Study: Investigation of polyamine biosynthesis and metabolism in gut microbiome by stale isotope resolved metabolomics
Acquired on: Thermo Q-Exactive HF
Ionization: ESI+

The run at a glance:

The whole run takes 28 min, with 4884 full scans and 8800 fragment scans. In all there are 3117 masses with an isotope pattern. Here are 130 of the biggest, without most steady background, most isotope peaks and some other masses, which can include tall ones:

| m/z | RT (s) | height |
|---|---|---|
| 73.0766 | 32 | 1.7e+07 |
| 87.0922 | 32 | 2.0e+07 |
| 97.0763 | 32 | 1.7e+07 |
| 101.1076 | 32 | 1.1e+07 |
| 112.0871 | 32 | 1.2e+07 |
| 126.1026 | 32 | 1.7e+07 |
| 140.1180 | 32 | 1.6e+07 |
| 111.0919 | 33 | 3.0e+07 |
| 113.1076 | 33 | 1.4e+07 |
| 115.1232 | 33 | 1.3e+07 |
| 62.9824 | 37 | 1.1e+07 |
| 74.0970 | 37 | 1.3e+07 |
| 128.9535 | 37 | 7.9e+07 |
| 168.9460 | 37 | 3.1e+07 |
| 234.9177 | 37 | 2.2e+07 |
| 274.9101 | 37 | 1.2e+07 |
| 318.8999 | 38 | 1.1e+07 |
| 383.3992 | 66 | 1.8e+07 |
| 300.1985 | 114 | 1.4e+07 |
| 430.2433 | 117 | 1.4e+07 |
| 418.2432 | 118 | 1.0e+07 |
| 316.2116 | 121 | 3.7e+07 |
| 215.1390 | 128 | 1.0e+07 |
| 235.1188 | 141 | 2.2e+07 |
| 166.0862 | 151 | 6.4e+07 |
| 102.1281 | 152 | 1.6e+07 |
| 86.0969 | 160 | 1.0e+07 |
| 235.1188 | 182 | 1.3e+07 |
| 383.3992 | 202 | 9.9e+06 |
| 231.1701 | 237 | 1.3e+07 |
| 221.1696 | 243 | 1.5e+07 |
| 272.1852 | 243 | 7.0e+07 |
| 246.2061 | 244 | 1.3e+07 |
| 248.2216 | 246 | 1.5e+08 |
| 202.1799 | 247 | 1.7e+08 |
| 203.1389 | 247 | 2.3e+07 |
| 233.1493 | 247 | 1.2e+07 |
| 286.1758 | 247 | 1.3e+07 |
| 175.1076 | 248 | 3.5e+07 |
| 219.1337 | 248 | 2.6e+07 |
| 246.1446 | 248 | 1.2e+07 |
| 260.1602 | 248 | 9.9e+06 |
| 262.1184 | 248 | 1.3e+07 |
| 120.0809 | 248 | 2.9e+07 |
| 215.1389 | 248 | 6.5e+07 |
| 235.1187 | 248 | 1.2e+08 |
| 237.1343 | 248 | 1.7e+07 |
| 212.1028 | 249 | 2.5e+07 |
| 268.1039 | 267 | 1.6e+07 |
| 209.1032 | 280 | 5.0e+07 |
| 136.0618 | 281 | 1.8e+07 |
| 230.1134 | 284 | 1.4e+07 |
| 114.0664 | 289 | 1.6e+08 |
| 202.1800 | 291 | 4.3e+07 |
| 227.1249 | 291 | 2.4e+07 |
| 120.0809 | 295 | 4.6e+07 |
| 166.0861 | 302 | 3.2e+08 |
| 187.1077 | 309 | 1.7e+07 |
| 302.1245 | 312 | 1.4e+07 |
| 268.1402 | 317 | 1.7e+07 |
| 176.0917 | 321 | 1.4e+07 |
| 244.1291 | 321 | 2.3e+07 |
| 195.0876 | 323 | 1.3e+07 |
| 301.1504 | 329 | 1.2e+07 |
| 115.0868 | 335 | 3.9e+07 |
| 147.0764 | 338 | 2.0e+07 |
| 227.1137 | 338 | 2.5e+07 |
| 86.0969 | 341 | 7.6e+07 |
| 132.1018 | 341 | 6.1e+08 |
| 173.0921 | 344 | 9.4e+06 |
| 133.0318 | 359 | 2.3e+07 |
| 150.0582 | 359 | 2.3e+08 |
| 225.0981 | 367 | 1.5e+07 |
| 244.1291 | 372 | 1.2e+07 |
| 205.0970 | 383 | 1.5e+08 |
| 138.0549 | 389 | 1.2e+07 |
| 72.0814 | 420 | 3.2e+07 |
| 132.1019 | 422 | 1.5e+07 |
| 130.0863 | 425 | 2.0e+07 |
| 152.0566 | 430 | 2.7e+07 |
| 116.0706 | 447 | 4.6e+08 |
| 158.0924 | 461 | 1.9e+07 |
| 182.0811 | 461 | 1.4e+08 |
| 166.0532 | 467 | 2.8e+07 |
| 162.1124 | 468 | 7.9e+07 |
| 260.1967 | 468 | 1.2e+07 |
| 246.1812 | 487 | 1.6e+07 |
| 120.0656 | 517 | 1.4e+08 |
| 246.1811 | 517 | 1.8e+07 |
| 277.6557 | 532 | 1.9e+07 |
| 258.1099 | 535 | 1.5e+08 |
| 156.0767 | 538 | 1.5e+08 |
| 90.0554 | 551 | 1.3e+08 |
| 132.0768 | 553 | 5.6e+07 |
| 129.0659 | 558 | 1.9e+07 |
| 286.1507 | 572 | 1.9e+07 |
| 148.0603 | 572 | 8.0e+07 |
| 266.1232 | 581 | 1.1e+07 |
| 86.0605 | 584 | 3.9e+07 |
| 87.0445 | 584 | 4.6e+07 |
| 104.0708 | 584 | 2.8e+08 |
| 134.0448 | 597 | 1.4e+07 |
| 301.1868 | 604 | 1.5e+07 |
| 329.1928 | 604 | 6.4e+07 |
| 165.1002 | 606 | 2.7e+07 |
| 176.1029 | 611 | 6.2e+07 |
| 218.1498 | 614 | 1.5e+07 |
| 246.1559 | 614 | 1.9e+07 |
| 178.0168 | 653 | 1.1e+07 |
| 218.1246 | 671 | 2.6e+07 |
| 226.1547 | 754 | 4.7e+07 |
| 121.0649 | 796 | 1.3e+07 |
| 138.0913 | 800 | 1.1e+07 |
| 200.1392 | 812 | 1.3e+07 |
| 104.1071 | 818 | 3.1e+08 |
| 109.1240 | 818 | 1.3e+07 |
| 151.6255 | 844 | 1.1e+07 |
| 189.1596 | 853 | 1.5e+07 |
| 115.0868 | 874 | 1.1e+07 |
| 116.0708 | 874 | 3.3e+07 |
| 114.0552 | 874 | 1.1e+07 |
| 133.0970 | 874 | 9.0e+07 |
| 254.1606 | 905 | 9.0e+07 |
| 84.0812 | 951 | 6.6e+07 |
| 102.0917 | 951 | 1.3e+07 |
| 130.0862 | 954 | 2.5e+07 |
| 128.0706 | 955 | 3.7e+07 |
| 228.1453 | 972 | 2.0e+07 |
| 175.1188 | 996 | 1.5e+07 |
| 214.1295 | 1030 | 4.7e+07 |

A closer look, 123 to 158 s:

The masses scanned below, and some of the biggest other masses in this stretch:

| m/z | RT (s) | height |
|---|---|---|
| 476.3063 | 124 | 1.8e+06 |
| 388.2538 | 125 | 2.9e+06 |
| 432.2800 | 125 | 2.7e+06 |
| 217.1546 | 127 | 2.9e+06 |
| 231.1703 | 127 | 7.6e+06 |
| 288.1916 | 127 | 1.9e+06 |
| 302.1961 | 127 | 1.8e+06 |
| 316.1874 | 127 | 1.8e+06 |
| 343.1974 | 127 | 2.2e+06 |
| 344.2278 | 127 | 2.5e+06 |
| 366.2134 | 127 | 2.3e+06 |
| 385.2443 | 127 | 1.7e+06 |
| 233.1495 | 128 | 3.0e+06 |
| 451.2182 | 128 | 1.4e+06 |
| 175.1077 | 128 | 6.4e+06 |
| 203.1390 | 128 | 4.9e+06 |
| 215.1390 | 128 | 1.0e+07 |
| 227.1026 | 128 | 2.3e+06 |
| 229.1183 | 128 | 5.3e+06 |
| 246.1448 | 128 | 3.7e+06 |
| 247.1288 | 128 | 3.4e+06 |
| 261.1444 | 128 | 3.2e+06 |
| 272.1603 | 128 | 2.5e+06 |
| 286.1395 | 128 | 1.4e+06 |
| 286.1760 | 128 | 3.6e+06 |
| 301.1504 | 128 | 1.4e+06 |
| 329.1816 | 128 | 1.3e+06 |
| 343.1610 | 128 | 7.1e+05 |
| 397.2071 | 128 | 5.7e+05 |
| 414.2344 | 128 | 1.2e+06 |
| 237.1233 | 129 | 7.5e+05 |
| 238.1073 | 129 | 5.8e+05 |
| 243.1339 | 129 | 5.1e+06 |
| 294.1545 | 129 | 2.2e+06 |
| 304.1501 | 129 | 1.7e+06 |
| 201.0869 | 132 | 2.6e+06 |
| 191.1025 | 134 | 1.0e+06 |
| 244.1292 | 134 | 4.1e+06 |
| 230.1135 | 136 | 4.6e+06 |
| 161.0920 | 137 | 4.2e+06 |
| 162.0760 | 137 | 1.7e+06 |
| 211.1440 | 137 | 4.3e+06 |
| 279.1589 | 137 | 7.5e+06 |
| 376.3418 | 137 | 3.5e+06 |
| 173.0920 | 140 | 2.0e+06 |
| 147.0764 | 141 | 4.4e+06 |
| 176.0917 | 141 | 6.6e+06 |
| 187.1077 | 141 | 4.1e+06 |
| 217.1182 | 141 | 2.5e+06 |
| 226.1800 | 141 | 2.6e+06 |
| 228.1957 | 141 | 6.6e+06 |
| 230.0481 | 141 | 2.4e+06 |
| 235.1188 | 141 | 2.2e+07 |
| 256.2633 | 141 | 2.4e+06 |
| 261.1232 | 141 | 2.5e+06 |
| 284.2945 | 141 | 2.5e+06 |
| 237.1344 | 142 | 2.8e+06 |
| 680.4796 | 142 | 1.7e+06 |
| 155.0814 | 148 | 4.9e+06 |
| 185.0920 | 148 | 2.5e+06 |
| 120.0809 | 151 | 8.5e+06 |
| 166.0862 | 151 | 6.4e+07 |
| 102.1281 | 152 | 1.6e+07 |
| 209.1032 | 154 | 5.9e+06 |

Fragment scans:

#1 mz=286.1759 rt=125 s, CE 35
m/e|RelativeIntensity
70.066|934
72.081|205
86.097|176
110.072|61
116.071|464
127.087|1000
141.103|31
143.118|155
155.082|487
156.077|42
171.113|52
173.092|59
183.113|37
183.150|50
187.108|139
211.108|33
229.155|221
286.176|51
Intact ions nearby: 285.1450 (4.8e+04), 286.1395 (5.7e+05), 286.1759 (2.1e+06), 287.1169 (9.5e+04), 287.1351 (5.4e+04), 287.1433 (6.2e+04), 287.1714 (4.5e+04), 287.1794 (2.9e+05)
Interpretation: Ion formula C13H24N3O4+; adduct and structure open.
Annotated peaks: 70.066 C4H8N+ | 72.081 C4H10N+ | 86.097 C5H12N+ | 110.072 C5H8N3+ | 116.071 C5H10NO2+ | 127.087 C6H11N2O+ | 143.118 C7H15N2O+ | 155.082 C7H11N2O2+ | 156.077 C6H10N3O2+ | 171.113 C8H15N2O2+ | 173.092 C7H13N2O3+ | 183.150 C10H19N2O+ | 187.108 C8H15N2O3+ (C5H9NO lost) | 229.155 C11H21N2O3+ (C2H3NO lost) | 286.176 precursor

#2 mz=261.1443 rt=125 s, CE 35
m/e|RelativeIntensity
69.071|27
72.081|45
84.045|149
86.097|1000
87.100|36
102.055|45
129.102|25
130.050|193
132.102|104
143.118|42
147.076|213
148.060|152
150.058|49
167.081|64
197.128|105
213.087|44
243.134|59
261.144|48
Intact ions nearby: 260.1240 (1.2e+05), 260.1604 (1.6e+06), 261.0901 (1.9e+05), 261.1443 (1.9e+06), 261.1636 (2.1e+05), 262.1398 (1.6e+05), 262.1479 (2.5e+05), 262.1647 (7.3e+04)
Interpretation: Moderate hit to Leu-Glu, CC(C)CC(N)C(=O)NC(CCC(=O)O)C(=O)O; C11H20N2O5 as [M+H]+. The formula is firmer than the structure. Ambiguous: Isoleucylglutamate (CCC(C)C(N)C(=O)NC(CCC(=O)O)C(=O)O) fits too. Belongs to Carboxylic acids and derivatives.
Annotated peaks: 69.071 C5H9+ | 72.081 C4H10N+ | 84.045 C4H6NO+ | 86.097 C5H12N+ | 102.055 C4H8NO2+ | 129.102 C6H13N2O+ | 130.050 C5H8NO3+ | 143.118 C7H15N2O+ | 147.076 C5H11N2O3+ | 148.060 C5H10NO4+ | 243.134 C11H19N2O4+ (H2O lost) | 261.144 precursor

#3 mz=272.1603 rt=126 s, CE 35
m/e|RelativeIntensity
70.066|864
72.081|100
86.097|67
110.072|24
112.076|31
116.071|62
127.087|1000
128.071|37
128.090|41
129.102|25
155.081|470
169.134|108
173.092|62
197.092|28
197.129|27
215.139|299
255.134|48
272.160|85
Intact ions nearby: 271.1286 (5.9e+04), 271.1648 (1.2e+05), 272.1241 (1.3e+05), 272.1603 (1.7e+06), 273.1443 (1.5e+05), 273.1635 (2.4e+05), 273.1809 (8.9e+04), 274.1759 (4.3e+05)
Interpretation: Ion formula C12H22N3O4+; adduct and structure open. Likely class: Polypeptides.
Annotated peaks: 70.066 C4H8N+ | 72.081 C4H10N+ | 86.097 C5H12N+ | 116.071 C5H10NO2+ | 127.087 C6H11N2O+ | 155.081 C7H11N2O2+ | 169.134 C9H17N2O+ | 173.092 C7H13N2O3+ (C5H9NO lost) | 215.139 C10H19N2O3+ (C2H3NO lost) | 272.160 precursor

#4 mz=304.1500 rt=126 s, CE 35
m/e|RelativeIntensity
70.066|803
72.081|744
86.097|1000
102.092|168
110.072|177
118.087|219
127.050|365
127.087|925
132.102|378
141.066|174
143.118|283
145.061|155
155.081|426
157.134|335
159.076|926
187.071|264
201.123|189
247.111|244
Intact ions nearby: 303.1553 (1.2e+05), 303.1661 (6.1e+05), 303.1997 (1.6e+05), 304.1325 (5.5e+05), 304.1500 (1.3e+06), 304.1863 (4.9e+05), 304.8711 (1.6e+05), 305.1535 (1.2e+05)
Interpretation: C12H22N3O6+; most likely C12H21N3O6 as [M+H]+. No structure assigned.
Annotated peaks: 70.066 C4H8N+ | 72.081 C4H10N+ | 86.097 C5H12N+ | 102.092 C5H12NO+ | 110.072 C5H8N3+ | 118.087 C5H12NO2+ | 127.050 C5H7N2O2+ | 127.087 C6H11N2O+ | 132.102 C6H14NO2+ | 141.066 C6H9N2O2+ | 143.118 C7H15N2O+ | 145.061 C5H9N2O3+ | 155.081 C7H11N2O2+ | 157.134 C8H17N2O+ | 159.076 C6H11N2O3+ | 187.071 C7H11N2O4+ | 201.123 C9H17N2O3+

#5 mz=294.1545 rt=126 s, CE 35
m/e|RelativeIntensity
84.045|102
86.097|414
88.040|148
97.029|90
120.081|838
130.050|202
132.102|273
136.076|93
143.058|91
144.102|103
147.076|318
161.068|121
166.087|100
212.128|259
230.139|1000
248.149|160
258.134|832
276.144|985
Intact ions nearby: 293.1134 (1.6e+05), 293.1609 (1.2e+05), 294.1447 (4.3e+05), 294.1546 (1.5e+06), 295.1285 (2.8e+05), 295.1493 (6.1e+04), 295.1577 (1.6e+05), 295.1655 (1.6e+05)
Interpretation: C12H24NO7+; most likely C12H23NO7 as [M+H]+. No structure assigned. Likely class: Carboxylic acids and derivatives.
Annotated peaks: 84.045 C4H6NO+ | 86.097 C5H12N+ | 88.040 C3H6NO2+ | 97.029 C5H5O2+ | 120.081 C8H10N+ | 130.050 C5H8NO3+ | 132.102 C6H14NO2+ | 136.076 C8H10NO+ | 144.102 C7H14NO2+ | 166.087 C9H12NO2+ | 212.128 C11H18NO3+ | 230.139 C11H20NO4+ (CH2O2 + H2O lost) | 248.149 C11H22NO5+ (CH2O2 lost) | 258.134 C12H20NO5+ (2 H2O lost) | 276.144 C12H22NO6+ (H2O lost)

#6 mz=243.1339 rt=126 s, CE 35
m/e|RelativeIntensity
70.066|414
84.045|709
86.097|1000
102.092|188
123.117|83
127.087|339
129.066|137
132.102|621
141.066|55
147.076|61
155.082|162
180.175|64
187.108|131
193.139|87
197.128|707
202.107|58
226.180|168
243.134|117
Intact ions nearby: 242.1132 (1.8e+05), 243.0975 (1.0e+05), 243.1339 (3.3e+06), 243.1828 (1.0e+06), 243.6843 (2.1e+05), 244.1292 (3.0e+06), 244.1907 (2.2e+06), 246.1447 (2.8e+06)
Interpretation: Comes out with scan 2, and together they fit one molecule, C11H20N2O5, as [M+H]+ there and [M+H-H2O]+ here. So this ion is probably C11H19N2O4+.
Chance of each structure: Pyroglutamylleucine, CC(C)CC(NC(=O)C1CCC(=O)N1)C(=O)O as [M+H]+: 0.22 | CC(C)CC1NC(=O)C(CCC(=O)O)NC1=O as [M+H]+: 0.11 | Glu-Leu, CC(C)CC(NC(=O)C(N)CCC(=O)O)C(=O)O as [M+H-H2O]+: 0.06 | PyroglutamylIsoleucine, CCC(C)C(NC(=O)C1CCC(=O)N1)C(=O)O as [M+H]+: 0.04 | something else: 0.57
Annotated peaks: 70.066 C4H8N+ | 84.045 C4H6NO+ | 86.097 C5H12N+ | 102.092 C5H12NO+ | 123.117 C9H15+ | 127.087 C6H11N2O+ | 129.066 C5H9N2O2+ | 132.102 C6H14NO2+ | 141.066 C6H9N2O2+ | 147.076 C5H11N2O3+ (C6H8O lost) | 155.082 C7H11N2O2+ (C4H8O2 lost) | 187.108 C8H15N2O3+ (C3H4O lost) | 197.128 C10H17N2O2+ (CH2O2 lost) | 202.107 C9H16NO4+ (C2H3N lost) | 243.134 precursor

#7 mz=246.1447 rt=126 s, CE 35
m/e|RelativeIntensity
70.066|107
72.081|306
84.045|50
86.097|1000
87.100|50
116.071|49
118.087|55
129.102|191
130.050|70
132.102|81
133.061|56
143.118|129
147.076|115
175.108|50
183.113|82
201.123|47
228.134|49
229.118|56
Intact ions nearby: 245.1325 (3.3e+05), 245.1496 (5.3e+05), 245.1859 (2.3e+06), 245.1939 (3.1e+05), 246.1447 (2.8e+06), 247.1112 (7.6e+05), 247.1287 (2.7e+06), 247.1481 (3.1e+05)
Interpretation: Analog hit: Gly-Ile | CCC(C)C(NC(=O)CN)C(=O)O | [M+H]+ | delta +57.0215 | +C2H3NO. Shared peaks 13, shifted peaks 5. Likely C10H19N3O4, observed as [M+H]+. Treat the relationship as a lead only.
Annotated peaks: 70.066 C4H8N+ | 72.081 C4H10N+ | 84.045 C4H6NO+ | 86.097 C5H12N+ | 116.071 C5H10NO2+ | 118.087 C5H12NO2+ | 129.102 C6H13N2O+ | 130.050 C5H8NO3+ | 132.102 C6H14NO2+ | 143.118 C7H15N2O+ | 175.108 C7H15N2O3+ (C3H5NO lost) | 183.113 C9H15N2O2+ (CH5NO2 lost) | 201.123 C9H17N2O3+ (CH3NO lost) | 228.134 C10H18N3O3+ (H2O lost) | 229.118 C10H17N2O4+ (NH3 lost)

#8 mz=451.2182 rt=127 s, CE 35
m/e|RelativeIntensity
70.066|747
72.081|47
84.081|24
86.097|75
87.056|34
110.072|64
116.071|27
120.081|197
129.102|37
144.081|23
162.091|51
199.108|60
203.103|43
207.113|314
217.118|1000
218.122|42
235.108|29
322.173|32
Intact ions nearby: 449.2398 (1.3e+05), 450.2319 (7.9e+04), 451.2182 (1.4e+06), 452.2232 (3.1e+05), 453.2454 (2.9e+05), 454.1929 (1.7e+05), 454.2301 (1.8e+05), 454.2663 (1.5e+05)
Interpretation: C21H31N4O7+; most likely C21H30N4O7 as [M+H]+. No structure assigned. Likely class: Polypeptides.
Chance of each structure for C21H30N4O7 [M+H]+: CC(O)C(NC(=O)C1CCCN1C(=O)C(Cc1ccccc1)NC(=O)C(N)CO)C(=O)O (in silico): 0.22 | something else: 0.78
Annotated peaks: 70.066 C4H8N+ | 72.081 C4H10N+ | 86.097 C5H12N+ | 110.072 C5H8N3+ | 120.081 C8H10N+ | 162.091 C10H12NO+ | 199.108 C9H15N2O3+ | 203.103 C8H15N2O4+ | 207.113 C11H15N2O2+ | 217.118 C9H17N2O4+

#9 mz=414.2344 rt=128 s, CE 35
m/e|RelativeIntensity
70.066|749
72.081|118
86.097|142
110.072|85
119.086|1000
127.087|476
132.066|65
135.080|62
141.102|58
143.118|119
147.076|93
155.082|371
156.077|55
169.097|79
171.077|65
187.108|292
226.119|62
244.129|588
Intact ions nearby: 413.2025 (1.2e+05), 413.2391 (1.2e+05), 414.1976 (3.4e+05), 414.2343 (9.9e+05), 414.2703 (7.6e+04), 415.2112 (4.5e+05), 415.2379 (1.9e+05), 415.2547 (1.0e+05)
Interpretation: C18H32N5O6+; most likely C18H31N5O6 as [M+H]+. No structure assigned. Likely class: Polypeptides.
Annotated peaks: 70.066 C4H8N+ | 72.081 C4H10N+ | 86.097 C5H12N+ | 110.072 C5H8N3+ | 119.086 C9H11+ | 127.087 C6H11N2O+ | 132.066 C5H10NO3+ | 135.080 C9H11O+ | 141.102 C7H13N2O+ | 143.118 C7H15N2O+ | 147.076 C5H11N2O3+ | 155.082 C7H11N2O2+ | 156.077 C6H10N3O2+ | 169.097 C8H13N2O2+ | 171.077 C7H11N2O3+ | 187.108 C8H15N2O3+ | 226.119 C10H16N3O3+ | 244.129 C10H18N3O4+

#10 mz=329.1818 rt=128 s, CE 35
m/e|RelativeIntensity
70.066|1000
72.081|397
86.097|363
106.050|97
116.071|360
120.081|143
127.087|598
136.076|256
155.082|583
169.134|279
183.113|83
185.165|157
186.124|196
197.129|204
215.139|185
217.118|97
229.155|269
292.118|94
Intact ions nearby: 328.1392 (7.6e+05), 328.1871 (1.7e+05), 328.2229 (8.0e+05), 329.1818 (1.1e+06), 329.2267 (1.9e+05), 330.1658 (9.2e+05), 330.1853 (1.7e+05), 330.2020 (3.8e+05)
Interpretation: C14H25N4O5+; most likely C14H24N4O5 as [M+H]+. No structure assigned. Likely class: Polypeptides.
Annotated peaks: 70.066 C4H8N+ | 72.081 C4H10N+ | 86.097 C5H12N+ | 106.050 C3H8NO3+ | 116.071 C5H10NO2+ | 120.081 C8H10N+ | 127.087 C6H11N2O+ | 136.076 C8H10NO+ | 155.082 C7H11N2O2+ | 169.134 C9H17N2O+ | 183.113 C9H15N2O2+ | 185.165 C10H21N2O+ | 186.124 C8H16N3O2+ | 197.129 C10H17N2O2+ | 215.139 C10H19N2O3+ | 217.118 C9H17N2O4+ | 229.155 C11H21N2O3+

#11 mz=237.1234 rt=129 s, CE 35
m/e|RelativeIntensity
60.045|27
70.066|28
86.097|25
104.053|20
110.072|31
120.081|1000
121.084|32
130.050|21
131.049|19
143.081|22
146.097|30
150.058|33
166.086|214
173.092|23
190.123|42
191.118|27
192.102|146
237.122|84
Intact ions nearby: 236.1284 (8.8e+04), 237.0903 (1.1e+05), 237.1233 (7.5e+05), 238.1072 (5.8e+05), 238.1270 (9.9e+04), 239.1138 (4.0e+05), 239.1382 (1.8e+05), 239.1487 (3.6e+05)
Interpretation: C12H17N2O3+; most likely C12H16N2O3 as [M+H]+. No structure assigned. Likely class: Carboxylic acids and derivatives.
Chance of each structure for C12H16N2O3 [M+H]+: Ala-phe, CC(N)C(=O)NC(Cc1ccccc1)C(=O)O: 0.29 | something else: 0.71
Annotated peaks: 120.081 C8H10N+ | 166.086 C9H12NO2+ (C3H5NO lost) | 192.102 C11H14NO2+ (CH3NO lost) | 237.122 precursor

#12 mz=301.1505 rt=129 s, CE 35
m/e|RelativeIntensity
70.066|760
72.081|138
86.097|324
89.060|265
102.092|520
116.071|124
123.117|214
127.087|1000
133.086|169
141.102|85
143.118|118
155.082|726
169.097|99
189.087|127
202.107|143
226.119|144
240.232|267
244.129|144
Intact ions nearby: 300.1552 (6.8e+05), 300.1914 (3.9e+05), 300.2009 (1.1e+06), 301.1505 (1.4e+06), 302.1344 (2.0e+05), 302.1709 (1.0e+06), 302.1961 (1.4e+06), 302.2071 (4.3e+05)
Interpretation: C12H21N4O5+; most likely C12H20N4O5 as [M+H]+. No structure assigned. Likely class: Polypeptides.
Annotated peaks: 70.066 C4H8N+ | 72.081 C4H10N+ | 86.097 C5H12N+ | 89.060 C4H9O2+ | 102.092 C5H12NO+ | 116.071 C5H10NO2+ | 123.117 C9H15+ | 127.087 C6H11N2O+ | 133.086 C6H13O3+ | 141.102 C7H13N2O+ | 143.118 C7H15N2O+ | 155.082 C7H11N2O2+ | 169.097 C8H13N2O2+ | 189.087 C7H13N2O4+ | 202.107 C9H16NO4+ (C3H5N3O lost) | 226.119 C10H16N3O3+ (C2H5NO2 lost) | 244.129 C10H18N3O4+ (C2H3NO lost)

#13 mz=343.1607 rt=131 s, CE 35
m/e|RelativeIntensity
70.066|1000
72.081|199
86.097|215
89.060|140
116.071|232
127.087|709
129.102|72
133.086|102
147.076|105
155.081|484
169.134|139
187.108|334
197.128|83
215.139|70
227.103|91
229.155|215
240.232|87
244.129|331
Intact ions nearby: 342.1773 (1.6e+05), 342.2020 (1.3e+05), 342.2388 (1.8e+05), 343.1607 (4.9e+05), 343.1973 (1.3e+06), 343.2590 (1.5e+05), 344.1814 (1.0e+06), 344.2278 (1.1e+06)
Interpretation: Tentative composition C14H23N4O6+. The spectrum may be mixed.
Annotated peaks: 70.066 C4H8N+ | 72.081 C4H10N+ | 86.097 C5H12N+ | 89.060 C4H9O2+ | 116.071 C5H10NO2+ | 127.087 C6H11N2O+ | 129.102 C6H13N2O+ | 133.086 C6H13O3+ | 147.076 C5H11N2O3+ | 155.081 C7H11N2O2+ | 169.134 C9H17N2O+ | 187.108 C8H15N2O3+ | 197.128 C10H17N2O2+ | 215.139 C10H19N2O3+ | 227.103 C10H15N2O4+ | 229.155 C11H21N2O3+ | 244.129 C10H18N3O4+ (C4H5NO2 lost)

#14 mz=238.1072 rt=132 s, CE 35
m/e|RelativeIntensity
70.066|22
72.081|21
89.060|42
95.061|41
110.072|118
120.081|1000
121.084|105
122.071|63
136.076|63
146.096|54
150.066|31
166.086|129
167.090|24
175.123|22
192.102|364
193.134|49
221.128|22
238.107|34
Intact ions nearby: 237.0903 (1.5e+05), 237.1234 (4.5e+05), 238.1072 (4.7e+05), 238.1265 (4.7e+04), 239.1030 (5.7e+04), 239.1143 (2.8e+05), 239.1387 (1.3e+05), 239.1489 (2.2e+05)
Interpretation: Tentatively N-lactoyl-phenylalanine, CC(O)C(=O)NC(Cc1ccccc1)C(=O)O (C12H15NO4, [M+H]+). Likely class: Carboxylic acids and derivatives.
Chance of each structure for C12H15NO4 [M+H]+: N-lactoyl-phenylalanine, CC(O)C(=O)NC(Cc1ccccc1)C(=O)O: 0.52 | something else: 0.48
Annotated peaks: 89.060 C4H9O2+ | 120.081 C8H10N+ | 136.076 C8H10NO+ | 146.096 C10H12N+ (C2H4O4 lost) | 166.086 C9H12NO2+ (C3H4O2 lost) | 192.102 C11H14NO2+ (CH2O2 lost) | 238.107 precursor

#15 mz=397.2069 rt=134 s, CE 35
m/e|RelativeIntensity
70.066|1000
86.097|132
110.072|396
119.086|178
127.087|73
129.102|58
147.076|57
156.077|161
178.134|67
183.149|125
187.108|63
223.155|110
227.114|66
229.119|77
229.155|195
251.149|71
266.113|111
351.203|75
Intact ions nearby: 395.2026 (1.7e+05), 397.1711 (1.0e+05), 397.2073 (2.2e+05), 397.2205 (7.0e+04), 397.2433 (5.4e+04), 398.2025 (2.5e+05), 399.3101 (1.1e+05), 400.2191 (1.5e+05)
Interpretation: Small ions: 156.077 C6H10N3O2+, 147.076 C5H11N2O3+, 129.102 C6H13N2O+, 127.087 C6H11N2O+, 119.086 C9H11+, 110.072 C5H8N3+, 86.097 C5H12N+. Possible markers: 110.072 (histidine immonium). The spectrum may be mixed.

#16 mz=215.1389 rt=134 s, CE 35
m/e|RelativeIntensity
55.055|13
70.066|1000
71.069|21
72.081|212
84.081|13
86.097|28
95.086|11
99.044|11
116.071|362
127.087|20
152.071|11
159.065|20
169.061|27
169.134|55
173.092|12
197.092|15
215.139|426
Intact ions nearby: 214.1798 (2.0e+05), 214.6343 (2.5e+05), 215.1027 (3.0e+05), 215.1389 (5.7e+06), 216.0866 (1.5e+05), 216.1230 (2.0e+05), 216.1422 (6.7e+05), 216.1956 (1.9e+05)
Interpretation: Ion formula C10H19N2O3+; adduct and structure open. Likely class: Carboxylic acids and derivatives.
Annotated peaks: 70.066 C4H8N+ | 72.081 C4H10N+ | 116.071 C5H10NO2+ (C5H9NO lost) | 169.134 C9H17N2O+ (CH2O2 lost) | 215.139 precursor

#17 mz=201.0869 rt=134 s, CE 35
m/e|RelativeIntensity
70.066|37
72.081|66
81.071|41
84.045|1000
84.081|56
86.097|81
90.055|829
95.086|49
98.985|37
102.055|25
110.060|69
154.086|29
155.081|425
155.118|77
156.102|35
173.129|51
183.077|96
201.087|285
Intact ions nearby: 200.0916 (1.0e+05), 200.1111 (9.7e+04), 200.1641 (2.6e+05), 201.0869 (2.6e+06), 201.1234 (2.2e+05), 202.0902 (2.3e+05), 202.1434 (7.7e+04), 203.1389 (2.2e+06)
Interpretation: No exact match. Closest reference: Pyroglutamylvaline, CC(C)C(NC(=O)C1CCC(=O)N1)C(=O)O ([M+H]+ 229.1183), shifted by -28.0313 (-C2H4). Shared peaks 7, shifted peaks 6. Ion C8H13N2O4+, neutral C8H12N2O4. The formula is firmer than the structure.
Annotated peaks: 70.066 C4H8N+ | 72.081 C4H10N+ | 84.045 C4H6NO+ | 86.097 C5H12N+ | 90.055 C3H8NO2+ | 110.060 C6H8NO+ (C2H5NO3 lost) | 155.081 C7H11N2O2+ (CH2O2 lost) | 183.077 C8H11N2O3+ (H2O lost) | 201.087 precursor

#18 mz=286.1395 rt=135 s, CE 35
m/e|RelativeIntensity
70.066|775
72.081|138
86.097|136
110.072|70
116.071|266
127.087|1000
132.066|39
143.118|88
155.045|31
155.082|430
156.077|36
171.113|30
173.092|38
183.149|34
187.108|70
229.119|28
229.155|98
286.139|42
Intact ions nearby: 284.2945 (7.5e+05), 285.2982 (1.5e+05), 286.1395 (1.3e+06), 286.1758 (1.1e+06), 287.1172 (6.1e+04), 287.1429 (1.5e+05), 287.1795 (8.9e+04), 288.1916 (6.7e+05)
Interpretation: Elutes with scan 4, and together they fit one molecule, C12H21N3O6, as [M+H]+ there and [M+H-H2O]+ here. From this scan alone: Tentatively Glycyl-prolyl-hydroxyproline, NCC(=O)N1CCCC1C(=O)N1CC(O)CC1C(=O)O or a related isomer (C12H19N3O5, [M+H]+). Likely class: Carboxylic acids and derivatives.
Chance of each structure for C12H19N3O5 [M+H]+: Glycyl-prolyl-hydroxyproline, NCC(=O)N1CCCC1C(=O)N1CC(O)CC1C(=O)O: 0.44 | Gly-Pro-Hyp, NCC(=O)N1CCCC1C(=O)N1CCC(O)C1C(=O)O: 0.03 | something else: 0.53
Annotated peaks: 70.066 C4H8N+ | 72.081 C4H10N+ | 86.097 C5H12N+ | 110.072 C5H8N3+ | 116.071 C5H10NO2+ | 127.087 C6H11N2O+ | 143.118 C7H15N2O+ | 155.082 C7H11N2O2+ | 187.108 C8H15N2O3+ (C4H5NO2 lost) | 286.139 precursor

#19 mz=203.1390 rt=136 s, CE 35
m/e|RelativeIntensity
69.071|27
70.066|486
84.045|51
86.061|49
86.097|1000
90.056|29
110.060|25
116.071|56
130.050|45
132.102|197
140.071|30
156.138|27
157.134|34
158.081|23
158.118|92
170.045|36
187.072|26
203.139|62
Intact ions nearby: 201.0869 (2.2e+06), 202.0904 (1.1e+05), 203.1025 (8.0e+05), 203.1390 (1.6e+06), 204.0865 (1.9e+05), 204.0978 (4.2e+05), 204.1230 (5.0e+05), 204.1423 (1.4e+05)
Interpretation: C9H19N2O3+; most likely C9H18N2O3 as [M+H]+. No structure assigned. Likely class: Carboxylic acids and derivatives.
Annotated peaks: 70.066 C4H8N+ | 84.045 C4H6NO+ | 86.061 C4H8NO+ | 86.097 C5H12N+ | 116.071 C5H10NO2+ (C4H9NO lost) | 130.050 C5H8NO3+ (C4H11N lost) | 132.102 C6H14NO2+ (C3H5NO lost) | 158.118 C8H16NO2+ (CH3NO lost) | 203.139 precursor

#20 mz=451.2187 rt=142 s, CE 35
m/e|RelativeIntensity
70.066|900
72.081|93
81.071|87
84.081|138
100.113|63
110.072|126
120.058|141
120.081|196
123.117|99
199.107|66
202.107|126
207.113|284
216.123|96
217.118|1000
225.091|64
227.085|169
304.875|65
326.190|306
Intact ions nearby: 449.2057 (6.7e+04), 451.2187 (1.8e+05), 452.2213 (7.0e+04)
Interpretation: C21H31N4O7+; most likely C21H30N4O7 as [M+H]+. No structure assigned. Likely class: Polypeptides.
Chance of each structure for C21H30N4O7 [M+H]+: CC(O)C(NC(=O)C1CCCN1C(=O)C(Cc1ccccc1)NC(=O)C(N)CO)C(=O)O (in silico): 0.22 | something else: 0.78
Annotated peaks: 70.066 C4H8N+ | 72.081 C4H10N+ | 81.071 C6H9+ | 84.081 C5H10N+ | 100.113 C6H14N+ | 110.072 C5H8N3+ | 120.058 C8H8O+• | 120.081 C8H10N+ | 123.117 C9H15+ | 199.107 C9H15N2O3+ | 202.107 C9H16NO4+ | 207.113 C11H15N2O2+ | 216.123 C10H18NO4+ | 217.118 C9H17N2O4+ | 225.091 C15H13O2+

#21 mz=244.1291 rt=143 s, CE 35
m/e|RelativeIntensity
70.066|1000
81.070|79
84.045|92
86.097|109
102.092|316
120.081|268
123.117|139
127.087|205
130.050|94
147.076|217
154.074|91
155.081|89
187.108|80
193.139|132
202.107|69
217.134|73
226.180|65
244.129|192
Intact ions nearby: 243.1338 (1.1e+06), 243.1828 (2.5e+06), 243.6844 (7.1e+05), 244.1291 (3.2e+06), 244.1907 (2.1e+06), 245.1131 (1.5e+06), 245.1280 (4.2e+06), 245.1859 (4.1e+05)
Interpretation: [M+H]+ of C10H17N3O4; probably Pro-Gln, NC(=O)CCC(NC(=O)C1CCCN1)C(=O)O or a near isomer. Likely class: Carboxylic acids and derivatives. The spectrum may be mixed.
Chance of each structure for C10H17N3O4 [M+H]+: Pro-Gln, NC(=O)CCC(NC(=O)C1CCCN1)C(=O)O: 0.21 | something else: 0.79
Annotated peaks: 70.066 C4H8N+ | 81.070 C6H9+ | 84.045 C4H6NO+ | 86.097 C5H12N+ | 102.092 C5H12NO+ | 120.081 C8H10N+ | 123.117 C9H15+ | 127.087 C6H11N2O+ | 130.050 C5H8NO3+ | 147.076 C5H11N2O3+ (C5H7NO lost) | 155.081 C7H11N2O2+ (C3H7NO2 lost) | 187.108 C8H15N2O3+ (C2H3NO lost) | 202.107 C9H16NO4+ (CH2N2 lost) | 244.129 precursor

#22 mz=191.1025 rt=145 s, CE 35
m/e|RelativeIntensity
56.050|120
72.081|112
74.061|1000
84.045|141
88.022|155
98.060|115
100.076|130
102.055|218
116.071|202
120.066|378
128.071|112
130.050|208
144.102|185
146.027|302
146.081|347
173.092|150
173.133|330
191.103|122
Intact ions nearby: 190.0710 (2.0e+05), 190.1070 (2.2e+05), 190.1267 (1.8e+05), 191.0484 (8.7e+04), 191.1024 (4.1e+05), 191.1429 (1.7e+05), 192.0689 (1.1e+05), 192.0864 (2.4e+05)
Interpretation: C7H15N2O4+; most likely C7H14N2O4 as [M+H]+. No structure assigned.
Chance of each structure for C7H14N2O4 [M+H]+: alanyl-threonine, CC(N)C(=O)NC(C(=O)O)C(C)O: 0.19 | H-thr-ala-oh, CC(NC(=O)C(N)C(C)O)C(=O)O: 0.05 | something else: 0.76
Annotated peaks: 56.050 C3H6N+ | 72.081 C4H10N+ | 74.061 C3H8NO+ | 84.045 C4H6NO+ | 98.060 C5H8NO+ (C2H7NO3 lost) | 100.076 C5H10NO+ (C2H5NO3 lost) | 102.055 C4H8NO2+ (C3H7NO2 lost) | 116.071 C5H10NO2+ (C2H5NO2 lost) | 120.066 C4H10NO3+ (C3H5NO lost) | 128.071 C6H10NO2+ (CH5NO2 lost) | 130.050 C5H8NO3+ (C2H7NO lost) | 146.081 C6H12NO3+ (CH3NO lost) | 173.092 C7H13N2O3+ (H2O lost) | 191.103 precursor

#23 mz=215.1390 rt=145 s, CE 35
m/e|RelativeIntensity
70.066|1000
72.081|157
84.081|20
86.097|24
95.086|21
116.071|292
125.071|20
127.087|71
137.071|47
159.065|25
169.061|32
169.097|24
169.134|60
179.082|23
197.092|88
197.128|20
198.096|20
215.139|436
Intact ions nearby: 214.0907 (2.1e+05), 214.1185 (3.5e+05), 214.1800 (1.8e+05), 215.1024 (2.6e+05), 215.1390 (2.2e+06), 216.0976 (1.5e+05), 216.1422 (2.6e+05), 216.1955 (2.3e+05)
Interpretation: C10H19N2O3+; most likely C10H18N2O3 as [M+H]+. No structure assigned. Likely class: Carboxylic acids and derivatives.
Annotated peaks: 70.066 C4H8N+ | 72.081 C4H10N+ | 116.071 C5H10NO2+ (C5H9NO lost) | 127.087 C6H11N2O+ (C4H8O2 lost) | 137.071 C7H9N2O+ | 169.134 C9H17N2O+ (CH2O2 lost) | 215.139 precursor

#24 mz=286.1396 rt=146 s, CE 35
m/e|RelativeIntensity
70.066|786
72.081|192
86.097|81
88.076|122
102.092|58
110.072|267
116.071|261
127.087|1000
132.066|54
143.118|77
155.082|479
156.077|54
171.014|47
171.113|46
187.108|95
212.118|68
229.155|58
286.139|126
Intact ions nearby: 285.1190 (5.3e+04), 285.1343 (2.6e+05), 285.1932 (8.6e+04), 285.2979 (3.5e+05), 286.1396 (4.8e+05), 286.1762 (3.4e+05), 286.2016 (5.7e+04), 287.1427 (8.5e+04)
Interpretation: This mass peaks at the same time as that of scan 4, and the two masses fit one molecule, C12H21N3O6, as [M+H]+ there and [M+H-H2O]+ here. Going by this scan only: Tentatively Glycyl-prolyl-hydroxyproline, NCC(=O)N1CCCC1C(=O)N1CC(O)CC1C(=O)O or a related isomer (C12H19N3O5, [M+H]+). Likely class: Carboxylic acids and derivatives.
Chance of each structure for C12H19N3O5 [M+H]+: Glycyl-prolyl-hydroxyproline, NCC(=O)N1CCCC1C(=O)N1CC(O)CC1C(=O)O: 0.43 | Gly-Pro-Hyp, NCC(=O)N1CCCC1C(=O)N1CCC(O)C1C(=O)O: 0.03 | something else: 0.54
Annotated peaks: 70.066 C4H8N+ | 72.081 C4H10N+ | 86.097 C5H12N+ | 88.076 C4H10NO+ | 102.092 C5H12NO+ | 110.072 C5H8N3+ | 116.071 C5H10NO2+ | 127.087 C6H11N2O+ | 132.066 C5H10NO3+ | 143.118 C7H15N2O+ | 155.082 C7H11N2O2+ | 156.077 C6H10N3O2+ | 171.113 C8H15N2O2+ | 187.108 C8H15N2O3+ (C4H5NO2 lost) | 286.139 precursor

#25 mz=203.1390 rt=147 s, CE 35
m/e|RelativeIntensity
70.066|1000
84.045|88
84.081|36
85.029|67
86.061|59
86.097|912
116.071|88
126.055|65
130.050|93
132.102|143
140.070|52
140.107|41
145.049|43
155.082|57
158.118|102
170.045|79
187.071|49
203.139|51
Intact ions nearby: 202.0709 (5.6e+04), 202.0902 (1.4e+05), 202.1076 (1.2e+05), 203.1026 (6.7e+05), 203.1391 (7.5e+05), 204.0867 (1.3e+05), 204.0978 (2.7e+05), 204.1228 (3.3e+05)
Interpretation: Ion formula C9H19N2O3+; adduct and structure open. Likely class: Carboxylic acids and derivatives.
Annotated peaks: 70.066 C4H8N+ | 84.045 C4H6NO+ | 85.029 C4H5O2+ | 86.061 C4H8NO+ | 86.097 C5H12N+ | 116.071 C5H10NO2+ (C4H9NO lost) | 126.055 C6H8NO2+ | 130.050 C5H8NO3+ (C4H11N lost) | 132.102 C6H14NO2+ (C3H5NO lost) | 140.070 C7H10NO2+ | 140.107 C8H14NO+ (CH5NO2 lost) | 155.082 C7H11N2O2+ | 158.118 C8H16NO2+ (CH3NO lost) | 203.139 precursor

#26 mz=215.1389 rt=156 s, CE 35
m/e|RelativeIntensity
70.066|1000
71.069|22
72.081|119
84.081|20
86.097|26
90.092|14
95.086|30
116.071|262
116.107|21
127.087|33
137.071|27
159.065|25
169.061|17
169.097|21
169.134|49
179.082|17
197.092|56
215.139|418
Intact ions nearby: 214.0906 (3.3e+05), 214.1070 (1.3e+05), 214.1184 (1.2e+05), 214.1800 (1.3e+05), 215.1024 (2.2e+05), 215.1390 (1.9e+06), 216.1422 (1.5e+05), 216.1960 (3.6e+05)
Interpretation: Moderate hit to H-Pro-Val-OH, CC(C)C(NC(=O)C1CCCN1)C(=O)O; C10H18N2O3 as [M+H]+. The formula is firmer than the structure. Belongs to Organic acids and derivatives > Carboxylic acids and derivatives.
Annotated peaks: 70.066 C4H8N+ | 72.081 C4H10N+ | 84.081 C5H10N+ | 86.097 C5H12N+ | 116.071 C5H10NO2+ (C5H9NO lost) | 169.134 C9H17N2O+ (CH2O2 lost) | 215.139 precursor

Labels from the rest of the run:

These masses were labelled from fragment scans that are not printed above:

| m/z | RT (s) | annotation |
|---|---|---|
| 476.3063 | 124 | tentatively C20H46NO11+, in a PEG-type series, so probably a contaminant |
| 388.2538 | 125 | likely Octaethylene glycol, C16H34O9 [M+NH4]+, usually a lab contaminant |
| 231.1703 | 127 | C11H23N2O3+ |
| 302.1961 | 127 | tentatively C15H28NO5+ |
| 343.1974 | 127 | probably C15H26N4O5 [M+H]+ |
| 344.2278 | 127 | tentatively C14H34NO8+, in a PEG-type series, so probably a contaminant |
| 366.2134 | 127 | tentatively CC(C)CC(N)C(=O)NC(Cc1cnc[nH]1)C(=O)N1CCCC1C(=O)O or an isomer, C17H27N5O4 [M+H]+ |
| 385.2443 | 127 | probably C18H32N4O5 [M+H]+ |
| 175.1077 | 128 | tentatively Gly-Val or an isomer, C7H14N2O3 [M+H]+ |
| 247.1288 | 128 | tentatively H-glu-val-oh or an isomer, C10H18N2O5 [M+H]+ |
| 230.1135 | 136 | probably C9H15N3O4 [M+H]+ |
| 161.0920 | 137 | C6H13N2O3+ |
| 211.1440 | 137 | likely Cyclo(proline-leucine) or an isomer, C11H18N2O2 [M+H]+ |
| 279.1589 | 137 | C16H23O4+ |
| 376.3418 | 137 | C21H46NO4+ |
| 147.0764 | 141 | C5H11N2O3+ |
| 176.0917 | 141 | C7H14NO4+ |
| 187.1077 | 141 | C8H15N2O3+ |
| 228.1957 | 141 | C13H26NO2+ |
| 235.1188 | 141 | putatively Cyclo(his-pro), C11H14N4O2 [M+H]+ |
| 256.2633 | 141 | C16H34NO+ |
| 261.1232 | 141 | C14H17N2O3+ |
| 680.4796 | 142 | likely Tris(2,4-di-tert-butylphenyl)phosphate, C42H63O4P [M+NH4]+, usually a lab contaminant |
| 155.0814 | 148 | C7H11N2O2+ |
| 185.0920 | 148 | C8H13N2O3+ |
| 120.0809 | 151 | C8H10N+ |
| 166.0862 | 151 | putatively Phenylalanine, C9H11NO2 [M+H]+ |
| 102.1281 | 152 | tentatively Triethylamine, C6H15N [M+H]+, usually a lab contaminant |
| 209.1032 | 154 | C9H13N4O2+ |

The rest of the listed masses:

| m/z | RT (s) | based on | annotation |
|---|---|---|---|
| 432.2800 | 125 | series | probably an ethoxylated polymer, one of a series with steps of C2H4O |
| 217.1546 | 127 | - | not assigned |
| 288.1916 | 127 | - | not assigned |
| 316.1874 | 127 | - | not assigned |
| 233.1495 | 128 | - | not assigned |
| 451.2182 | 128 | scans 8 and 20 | probably C21H30N4O7 [M+H]+ |
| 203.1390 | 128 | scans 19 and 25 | probably C9H18N2O3 [M+H]+ |
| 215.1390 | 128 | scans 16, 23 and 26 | tentatively H-Pro-Val-OH or an isomer, C10H18N2O3 [M+H]+ |
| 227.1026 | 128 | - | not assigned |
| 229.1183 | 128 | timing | probably [M+H-H2O]+ of the molecule that gives 247.1288 (tentatively H-glu-val-oh or an isomer) |
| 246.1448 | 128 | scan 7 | probably C10H19N3O4 [M+H]+ |
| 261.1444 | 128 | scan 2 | tentatively Leu-Glu or an isomer, C11H20N2O5 [M+H]+ |
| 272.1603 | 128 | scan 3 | C12H22N3O4+ |
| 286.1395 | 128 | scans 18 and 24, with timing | tentatively Glycyl-prolyl-hydroxyproline or an isomer, C12H19N3O5 [M+H]+, though it may just be [M+H-H2O]+ of the molecule that gives 304.1501 (C12H21N3O6) |
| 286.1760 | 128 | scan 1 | C13H24N3O4+ |
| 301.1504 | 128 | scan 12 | probably C12H20N4O5 [M+H]+ |
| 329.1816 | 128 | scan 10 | probably C14H24N4O5 [M+H]+ |
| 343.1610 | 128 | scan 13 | tentatively C14H23N4O6+ (the spectrum may be mixed) |
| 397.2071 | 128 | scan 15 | not assigned |
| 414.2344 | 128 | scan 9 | probably C18H31N5O6 [M+H]+ |
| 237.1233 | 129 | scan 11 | probably C12H16N2O3 [M+H]+ |
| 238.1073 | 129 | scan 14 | tentatively N-lactoyl-phenylalanine, C12H15NO4 [M+H]+ |
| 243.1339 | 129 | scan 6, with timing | probably [M+H-H2O]+ of the molecule that gives 261.1444 (tentatively Leu-Glu or an isomer) |
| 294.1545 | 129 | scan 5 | probably C12H23NO7 [M+H]+ |
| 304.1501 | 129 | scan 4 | probably C12H21N3O6 [M+H]+ |
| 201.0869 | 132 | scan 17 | probably C8H12N2O4 [M+H]+ |
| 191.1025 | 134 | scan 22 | probably C7H14N2O4 [M+H]+ |
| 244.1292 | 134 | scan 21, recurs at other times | likely Pro-Gln or an isomer, C10H17N3O4 [M+H]+ (the spectrum may be mixed) (perhaps background, or a peak's tail) |
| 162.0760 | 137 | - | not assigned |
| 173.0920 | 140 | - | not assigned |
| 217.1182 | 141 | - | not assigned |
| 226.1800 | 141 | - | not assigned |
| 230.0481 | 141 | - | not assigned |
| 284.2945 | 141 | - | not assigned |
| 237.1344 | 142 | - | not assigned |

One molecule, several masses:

- At 128 s, 2 masses probably come from one molecule, tentatively Leu-Glu or an isomer (C11H20N2O5): 261.1444 [M+H]+ and 243.1339 [M+H-H2O]+.
- At 128 s, 2 masses probably come from one molecule, tentatively H-glu-val-oh or an isomer (C10H18N2O5): 247.1288 [M+H]+ and 229.1183 [M+H-H2O]+.